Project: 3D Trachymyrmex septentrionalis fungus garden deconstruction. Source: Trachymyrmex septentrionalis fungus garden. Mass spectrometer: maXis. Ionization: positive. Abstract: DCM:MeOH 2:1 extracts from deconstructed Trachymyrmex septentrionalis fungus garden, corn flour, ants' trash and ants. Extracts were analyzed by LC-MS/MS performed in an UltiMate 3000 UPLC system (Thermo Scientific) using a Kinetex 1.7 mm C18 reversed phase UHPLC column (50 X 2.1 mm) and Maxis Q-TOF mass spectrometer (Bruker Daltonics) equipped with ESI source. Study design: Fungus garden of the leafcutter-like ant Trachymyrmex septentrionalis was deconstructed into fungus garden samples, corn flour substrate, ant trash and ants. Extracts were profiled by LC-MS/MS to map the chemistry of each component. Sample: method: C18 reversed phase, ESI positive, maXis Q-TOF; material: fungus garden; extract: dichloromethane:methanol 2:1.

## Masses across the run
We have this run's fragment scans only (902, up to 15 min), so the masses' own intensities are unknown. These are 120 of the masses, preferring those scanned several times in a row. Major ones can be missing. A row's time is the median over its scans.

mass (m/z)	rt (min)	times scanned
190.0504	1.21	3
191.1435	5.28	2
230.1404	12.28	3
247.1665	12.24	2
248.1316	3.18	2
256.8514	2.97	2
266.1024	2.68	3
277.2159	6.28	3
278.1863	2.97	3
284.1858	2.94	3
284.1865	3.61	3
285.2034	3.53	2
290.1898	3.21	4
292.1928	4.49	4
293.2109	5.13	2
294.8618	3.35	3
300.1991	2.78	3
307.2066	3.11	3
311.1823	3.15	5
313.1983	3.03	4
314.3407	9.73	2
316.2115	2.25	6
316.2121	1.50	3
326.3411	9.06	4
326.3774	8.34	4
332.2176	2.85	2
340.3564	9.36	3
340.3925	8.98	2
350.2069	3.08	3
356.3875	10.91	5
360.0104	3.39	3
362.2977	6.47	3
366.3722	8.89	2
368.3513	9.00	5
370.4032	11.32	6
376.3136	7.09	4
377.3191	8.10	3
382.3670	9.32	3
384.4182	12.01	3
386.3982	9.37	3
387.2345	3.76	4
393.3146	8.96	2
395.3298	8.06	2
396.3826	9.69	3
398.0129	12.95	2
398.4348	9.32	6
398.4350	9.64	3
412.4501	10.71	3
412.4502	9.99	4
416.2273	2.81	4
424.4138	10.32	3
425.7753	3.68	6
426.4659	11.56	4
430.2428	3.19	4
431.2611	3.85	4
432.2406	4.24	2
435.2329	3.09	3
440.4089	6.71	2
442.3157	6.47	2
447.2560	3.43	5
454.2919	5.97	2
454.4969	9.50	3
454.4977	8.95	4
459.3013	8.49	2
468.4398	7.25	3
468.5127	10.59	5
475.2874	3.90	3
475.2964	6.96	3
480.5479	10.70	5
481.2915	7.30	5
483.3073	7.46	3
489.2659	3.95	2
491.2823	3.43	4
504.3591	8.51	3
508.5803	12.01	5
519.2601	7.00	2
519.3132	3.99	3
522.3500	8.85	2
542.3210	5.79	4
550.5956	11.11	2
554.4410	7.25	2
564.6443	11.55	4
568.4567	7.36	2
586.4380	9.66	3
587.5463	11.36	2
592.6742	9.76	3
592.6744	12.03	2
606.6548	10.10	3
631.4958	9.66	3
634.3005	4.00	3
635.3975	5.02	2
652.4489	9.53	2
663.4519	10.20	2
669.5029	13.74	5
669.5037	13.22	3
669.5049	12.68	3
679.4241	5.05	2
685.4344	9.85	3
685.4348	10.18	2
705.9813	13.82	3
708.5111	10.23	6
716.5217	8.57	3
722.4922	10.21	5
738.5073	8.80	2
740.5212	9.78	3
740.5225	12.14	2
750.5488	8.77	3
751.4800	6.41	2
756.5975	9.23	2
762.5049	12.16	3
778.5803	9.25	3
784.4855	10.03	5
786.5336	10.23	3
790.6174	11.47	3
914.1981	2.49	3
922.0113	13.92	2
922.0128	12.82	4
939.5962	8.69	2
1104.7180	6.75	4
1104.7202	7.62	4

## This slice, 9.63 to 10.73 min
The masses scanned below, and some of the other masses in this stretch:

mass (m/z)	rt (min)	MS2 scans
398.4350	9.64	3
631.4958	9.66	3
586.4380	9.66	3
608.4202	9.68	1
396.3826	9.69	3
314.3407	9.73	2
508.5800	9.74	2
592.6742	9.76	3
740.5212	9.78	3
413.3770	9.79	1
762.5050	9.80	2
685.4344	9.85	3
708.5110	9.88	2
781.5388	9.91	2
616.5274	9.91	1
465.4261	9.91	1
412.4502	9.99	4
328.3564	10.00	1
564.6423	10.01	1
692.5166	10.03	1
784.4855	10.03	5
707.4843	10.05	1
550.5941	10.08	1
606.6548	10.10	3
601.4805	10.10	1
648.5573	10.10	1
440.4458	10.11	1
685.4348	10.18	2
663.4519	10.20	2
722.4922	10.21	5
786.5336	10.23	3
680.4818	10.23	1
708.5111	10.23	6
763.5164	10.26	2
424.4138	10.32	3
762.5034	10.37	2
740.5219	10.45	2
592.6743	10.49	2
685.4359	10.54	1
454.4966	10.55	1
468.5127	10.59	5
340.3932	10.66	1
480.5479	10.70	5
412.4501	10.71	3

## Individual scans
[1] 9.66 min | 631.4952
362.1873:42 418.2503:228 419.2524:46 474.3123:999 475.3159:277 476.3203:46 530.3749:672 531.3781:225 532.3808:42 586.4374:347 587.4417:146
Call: Ion formula probably C37H68NaO6+. A better scan would help confirm this. Some main peaks are unassigned, so the spectrum may be mixed.

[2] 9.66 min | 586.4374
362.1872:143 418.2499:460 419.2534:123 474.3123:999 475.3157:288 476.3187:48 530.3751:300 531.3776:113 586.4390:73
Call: C36H61NO3P+; most likely C36H60NO3P as [M+H]+. No structure assigned. (p = 0.83). Class: Benzene and substituted derivatives.
Structure candidates for C36H60NO3P [M+H]+, most likely first: 0.11 CCCCN(CCCC)P(=O)(Oc1ccc(C(C)(C)C)cc1C(C)(C)C)Oc1ccc(C(C)(C)C)cc1C(C)(C)C (in silico); 0.03 CC(C)(C)c1cc(C(C)(C)C)c(OP(N)(=O)Oc2c(C(C)(C)C)cc(C(C)(C)C)cc2C(C)(C)C)c(C(C)(C)C)c1 (in silico); 0.86 none of these
Fragment ions: 586.4390: precursor; 530.3751: C32H53NO3P+ loss of C4H8; 474.3123: C28H45NO3P+ loss of C8H16; 418.2499: C24H37NO3P+ loss of C12H24; 362.1872: C20H29NO3P+

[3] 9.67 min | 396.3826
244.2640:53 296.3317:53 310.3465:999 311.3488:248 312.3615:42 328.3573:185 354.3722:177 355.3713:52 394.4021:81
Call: Ion formula probably C25H50NO2+. (p = 0.64).
Fragment ions: 354.3722: C23H48NO+ loss of C2H2O; 328.3573: C21H46NO+ loss of C4H4O; 312.3615: C21H46N+ loss of C4H4O2; 310.3465: C21H44N+ loss of C4H6O2; 296.3317: C20H42N+ loss of C5H8O2; 244.2640: C15H34NO+ loss of C10H16O

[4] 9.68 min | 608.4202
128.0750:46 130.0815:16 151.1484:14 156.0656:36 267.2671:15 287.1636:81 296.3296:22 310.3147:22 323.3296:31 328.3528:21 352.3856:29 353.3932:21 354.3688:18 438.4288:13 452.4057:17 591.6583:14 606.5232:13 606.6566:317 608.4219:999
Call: Comes out with scan 2, and together they fit one molecule, C36H60NO3P, as [M+H]+ there and [M+Na]+ here. The ion is then C36H60NNaO3P+.

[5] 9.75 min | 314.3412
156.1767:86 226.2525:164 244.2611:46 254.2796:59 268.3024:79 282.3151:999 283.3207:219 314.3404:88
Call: Ion formula probably C20H44NO+. A better scan would help confirm this. (p = 0.80).
Fragment ions: 314.3404: precursor; 282.3151: C19H40N+ loss of CH4O; 268.3024: C18H38N+ loss of C2H6O; 226.2525: C15H32N+ loss of C5H12O

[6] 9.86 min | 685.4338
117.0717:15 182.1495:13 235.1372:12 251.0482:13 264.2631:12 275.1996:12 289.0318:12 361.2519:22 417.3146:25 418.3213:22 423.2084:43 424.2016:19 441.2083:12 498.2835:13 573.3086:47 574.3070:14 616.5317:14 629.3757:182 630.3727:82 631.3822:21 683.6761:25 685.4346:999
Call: Ion formula probably C42H63NaO4P+. Another ion of the same compound would help confirm this. (p = 0.87).
Fragment ions: 685.4346: precursor; 629.3757: C38H55NaO4P+ loss of C4H8; 573.3086: C34H47NaO4P+ loss of C8H16

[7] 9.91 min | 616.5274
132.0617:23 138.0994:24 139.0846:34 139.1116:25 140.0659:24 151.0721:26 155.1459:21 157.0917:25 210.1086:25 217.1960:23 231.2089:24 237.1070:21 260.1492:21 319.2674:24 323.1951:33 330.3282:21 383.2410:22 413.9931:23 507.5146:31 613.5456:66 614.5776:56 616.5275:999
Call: Ion formula probably C37H71NNaO4+. Another ion of the same compound would help confirm this.

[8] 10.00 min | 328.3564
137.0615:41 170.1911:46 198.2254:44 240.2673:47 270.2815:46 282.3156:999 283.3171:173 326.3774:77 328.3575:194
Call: C21H46NO+; most likely C21H45NO as [M+H]+. No structure assigned. A better scan would help confirm this. (p = 0.84).
Fragment ions: 328.3575: precursor; 282.3156: C19H40N+ loss of C2H6O; 270.2815: C17H36NO+ loss of C4H10; 170.1911: C11H24N+ loss of C10H22O

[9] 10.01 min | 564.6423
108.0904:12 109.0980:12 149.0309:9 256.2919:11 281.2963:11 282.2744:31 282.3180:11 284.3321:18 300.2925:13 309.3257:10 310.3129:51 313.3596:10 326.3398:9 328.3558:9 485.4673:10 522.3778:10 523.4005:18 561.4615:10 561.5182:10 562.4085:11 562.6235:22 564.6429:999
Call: Ion formula probably C39H82N+. A better scan would help confirm this.

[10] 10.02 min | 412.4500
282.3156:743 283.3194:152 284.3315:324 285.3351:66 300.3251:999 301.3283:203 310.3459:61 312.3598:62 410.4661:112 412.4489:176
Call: Ion formula probably C27H58NO+. (p = 0.74).
Fragment ions: 412.4489: precursor; 310.3459: C21H44N+ loss of C6H14O; 300.3251: C19H42NO+ loss of C8H16; 284.3315: C19H42N+ loss of C8H16O; 282.3156: C19H40N+ loss of C8H18O

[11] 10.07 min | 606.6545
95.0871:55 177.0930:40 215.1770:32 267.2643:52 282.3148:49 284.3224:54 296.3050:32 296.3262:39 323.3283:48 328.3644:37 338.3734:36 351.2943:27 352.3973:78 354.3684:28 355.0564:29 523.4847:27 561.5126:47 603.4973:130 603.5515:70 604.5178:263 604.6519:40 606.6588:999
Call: Reads as siloxane background ion. A better scan would help confirm this. (p = 0.93)

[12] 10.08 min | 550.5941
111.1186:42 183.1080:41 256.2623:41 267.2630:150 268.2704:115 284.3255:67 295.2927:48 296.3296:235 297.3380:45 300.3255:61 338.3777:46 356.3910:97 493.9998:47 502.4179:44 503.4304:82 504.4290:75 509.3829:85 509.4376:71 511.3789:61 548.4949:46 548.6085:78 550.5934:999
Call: Ion formula probably C37H76NO+. A better scan would help confirm this.

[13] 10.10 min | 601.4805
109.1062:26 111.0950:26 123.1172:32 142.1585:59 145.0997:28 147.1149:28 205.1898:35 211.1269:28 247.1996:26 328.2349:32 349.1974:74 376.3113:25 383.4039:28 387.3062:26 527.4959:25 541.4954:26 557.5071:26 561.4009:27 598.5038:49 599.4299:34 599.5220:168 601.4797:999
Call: By mass alone: 142.1585 C9H20N+, 123.1172 C9H15+. No confident formula. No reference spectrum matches.

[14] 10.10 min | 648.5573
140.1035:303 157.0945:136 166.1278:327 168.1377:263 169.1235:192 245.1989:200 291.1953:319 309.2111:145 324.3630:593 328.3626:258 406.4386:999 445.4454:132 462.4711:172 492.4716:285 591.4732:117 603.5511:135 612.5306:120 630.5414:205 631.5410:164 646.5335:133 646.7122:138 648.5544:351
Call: Ion formula probably C40H74NO5+.

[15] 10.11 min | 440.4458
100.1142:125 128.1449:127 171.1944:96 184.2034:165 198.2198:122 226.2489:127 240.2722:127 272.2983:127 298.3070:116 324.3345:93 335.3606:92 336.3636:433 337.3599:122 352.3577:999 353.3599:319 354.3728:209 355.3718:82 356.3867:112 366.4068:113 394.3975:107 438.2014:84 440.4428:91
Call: Ion formula probably C28H58NO2+. (p = 0.72).
Fragment ions: 440.4428: precursor; 354.3728: C23H48NO+ loss of C5H10O; 352.3577: C23H46NO+ loss of C5H12O; 336.3636: C23H46N+ loss of C5H12O2; 128.1449: C8H18N+

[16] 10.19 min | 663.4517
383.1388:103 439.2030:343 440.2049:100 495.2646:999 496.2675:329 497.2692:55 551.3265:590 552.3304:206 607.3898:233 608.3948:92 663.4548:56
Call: [M+H]+, C42H63O4P, CC(C)(C)c1ccc(OP(=O)(Oc2ccc(C(C)(C)C)cc2C(C)(C)C)Oc2ccc(C(C)(C)C)cc2C(C)(C)C)c(C(C)(C)C)c1, Tris(2,4-di-tert-butylphenyl)phosphate [level 2]. Belongs to Organic acids and derivatives / Organic phosphoric acids and derivatives.
Fragment ions: 663.4548: precursor; 607.3898: C38H56O4P+ loss of C4H8; 495.2646: C30H40O4P+ loss of C12H24; 439.2030: C26H32O4P+

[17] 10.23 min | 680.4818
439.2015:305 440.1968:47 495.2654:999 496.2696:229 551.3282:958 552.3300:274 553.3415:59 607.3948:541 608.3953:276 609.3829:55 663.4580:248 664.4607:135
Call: Comes out with scan 16, and together they fit one molecule, C42H63O4P, as [M+H]+ there and [M+NH4]+ here. Likely Tris(2,4-di-tert-butylphenyl)phosphate, CC(C)(C)c1ccc(OP(=O)(Oc2ccc(C(C)(C)C)cc2C(C)(C)C)Oc2ccc(C(C)(C)C)cc2C(C)(C)C)c(C(C)(C)C)c1 (C42H63O4P, [M+NH4]+). (p = 0.84). Class: Organic phosphoric acids and derivatives.
Structure candidates for C42H63O4P [M+NH4]+, most likely first: 0.84 Tris(2,4-di-tert-butylphenyl)phosphate, CC(C)(C)c1ccc(OP(=O)(Oc2ccc(C(C)(C)C)cc2C(C)(C)C)Oc2ccc(C(C)(C)C)cc2C(C)(C)C)c(C(C)(C)C)c1; 0.16 none of these
Fragment ions: 664.4607: C42H65O4P+•; 663.4580: C42H64O4P+ loss of NH3; 607.3948: C38H56O4P+ loss of C4H11N; 551.3282: C34H48O4P+ loss of C8H19N; 495.2654: C30H40O4P+ loss of C12H27N

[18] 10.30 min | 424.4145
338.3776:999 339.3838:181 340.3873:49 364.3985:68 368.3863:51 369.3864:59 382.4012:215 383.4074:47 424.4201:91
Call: The ion is C27H54NO2+. A better scan would help confirm this. (p = 0.96).
Fragment ions: 424.4201: precursor; 338.3776: C23H48N+ loss of C4H6O2

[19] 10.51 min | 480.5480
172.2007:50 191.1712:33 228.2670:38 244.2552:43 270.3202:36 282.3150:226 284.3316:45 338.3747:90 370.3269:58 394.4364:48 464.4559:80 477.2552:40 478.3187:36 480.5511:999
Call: Ion formula probably C33H70N+. A better scan would help confirm this.

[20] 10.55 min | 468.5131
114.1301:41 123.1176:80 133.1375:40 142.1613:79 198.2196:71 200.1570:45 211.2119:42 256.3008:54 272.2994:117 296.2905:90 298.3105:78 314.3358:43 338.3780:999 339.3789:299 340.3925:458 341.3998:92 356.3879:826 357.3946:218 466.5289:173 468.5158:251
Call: Ion formula probably C31H66NO+. (p = 0.52).
Fragment ions: 468.5158: precursor; 356.3879: C23H50NO+ loss of C8H16; 338.3780: C23H48N+ loss of C8H18O; 298.3105: C19H40NO+ loss of C12H26; 256.3008: C17H38N+; 123.1176: C9H15+

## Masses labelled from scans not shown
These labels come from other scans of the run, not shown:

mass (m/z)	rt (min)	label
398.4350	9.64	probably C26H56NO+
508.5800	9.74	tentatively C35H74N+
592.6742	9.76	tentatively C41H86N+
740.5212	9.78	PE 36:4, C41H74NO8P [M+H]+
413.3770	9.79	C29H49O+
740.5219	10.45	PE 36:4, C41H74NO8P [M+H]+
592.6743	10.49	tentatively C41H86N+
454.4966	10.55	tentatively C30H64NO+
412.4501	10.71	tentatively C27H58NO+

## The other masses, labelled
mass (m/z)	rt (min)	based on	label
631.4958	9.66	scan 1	tentatively C37H68NaO6+ (the spectrum may be mixed)
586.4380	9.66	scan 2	probably C36H60NO3P [M+H]+
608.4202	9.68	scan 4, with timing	probably [M+Na]+ of the molecule that gives 586.4380 (C36H60NO3P)
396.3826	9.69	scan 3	tentatively C25H50NO2+
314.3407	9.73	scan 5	tentatively C20H44NO+
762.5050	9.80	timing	probably [M+Na]+ of the molecule that gives 740.5212 (PE 36:4)
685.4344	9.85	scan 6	tentatively C42H63NaO4P+
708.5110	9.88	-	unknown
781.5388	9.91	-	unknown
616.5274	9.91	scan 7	tentatively C37H71NNaO4+
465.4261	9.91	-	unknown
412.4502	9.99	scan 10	tentatively C27H58NO+
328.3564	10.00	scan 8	probably C21H45NO [M+H]+
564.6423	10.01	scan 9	tentatively C39H82N+
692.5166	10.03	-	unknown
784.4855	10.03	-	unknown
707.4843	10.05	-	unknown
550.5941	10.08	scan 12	tentatively C37H76NO+
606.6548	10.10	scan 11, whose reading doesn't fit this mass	unknown
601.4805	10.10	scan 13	unknown
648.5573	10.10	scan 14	tentatively C40H74NO5+
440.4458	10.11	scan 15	tentatively C28H58NO2+
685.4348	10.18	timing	probably [M+Na]+ of the molecule that gives 663.4519 (putatively Tris(2,4-di-tert-butylphenyl)phosphate), usually a lab contaminant
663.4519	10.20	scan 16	putatively Tris(2,4-di-tert-butylphenyl)phosphate, C42H63O4P [M+H]+, usually a lab contaminant
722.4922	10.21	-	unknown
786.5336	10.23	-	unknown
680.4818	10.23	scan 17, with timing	probably [M+NH4]+ of the molecule that gives 663.4519 (putatively Tris(2,4-di-tert-butylphenyl)phosphate), usually a lab contaminant
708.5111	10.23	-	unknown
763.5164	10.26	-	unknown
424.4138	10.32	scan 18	probably C27H54NO2+
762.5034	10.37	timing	probably [M+Na]+ of the molecule that gives 740.5219 (PE 36:4)
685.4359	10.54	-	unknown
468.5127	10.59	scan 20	tentatively C31H66NO+
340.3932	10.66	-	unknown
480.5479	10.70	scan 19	tentatively C33H70N+

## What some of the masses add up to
- At 9.66 min, 2 masses probably come from one molecule, C36H60NO3P: 586.4380 [M+H]+ and 608.4202 [M+Na]+.
- At 9.78 min, 2 masses probably come from one molecule, PE 36:4 (C41H74NO8P): 740.5212 [M+H]+ and 762.5050 [M+Na]+.
- At 10.20 min, 3 masses probably come from one molecule, putatively Tris(2,4-di-tert-butylphenyl)phosphate (C42H63O4P), usually a lab contaminant: 663.4519 [M+H]+, 685.4348 [M+Na]+ and 680.4818 [M+NH4]+.
- At 10.45 min, 2 masses probably come from one molecule, PE 36:4 (C41H74NO8P): 740.5219 [M+H]+ and 762.5034 [M+Na]+.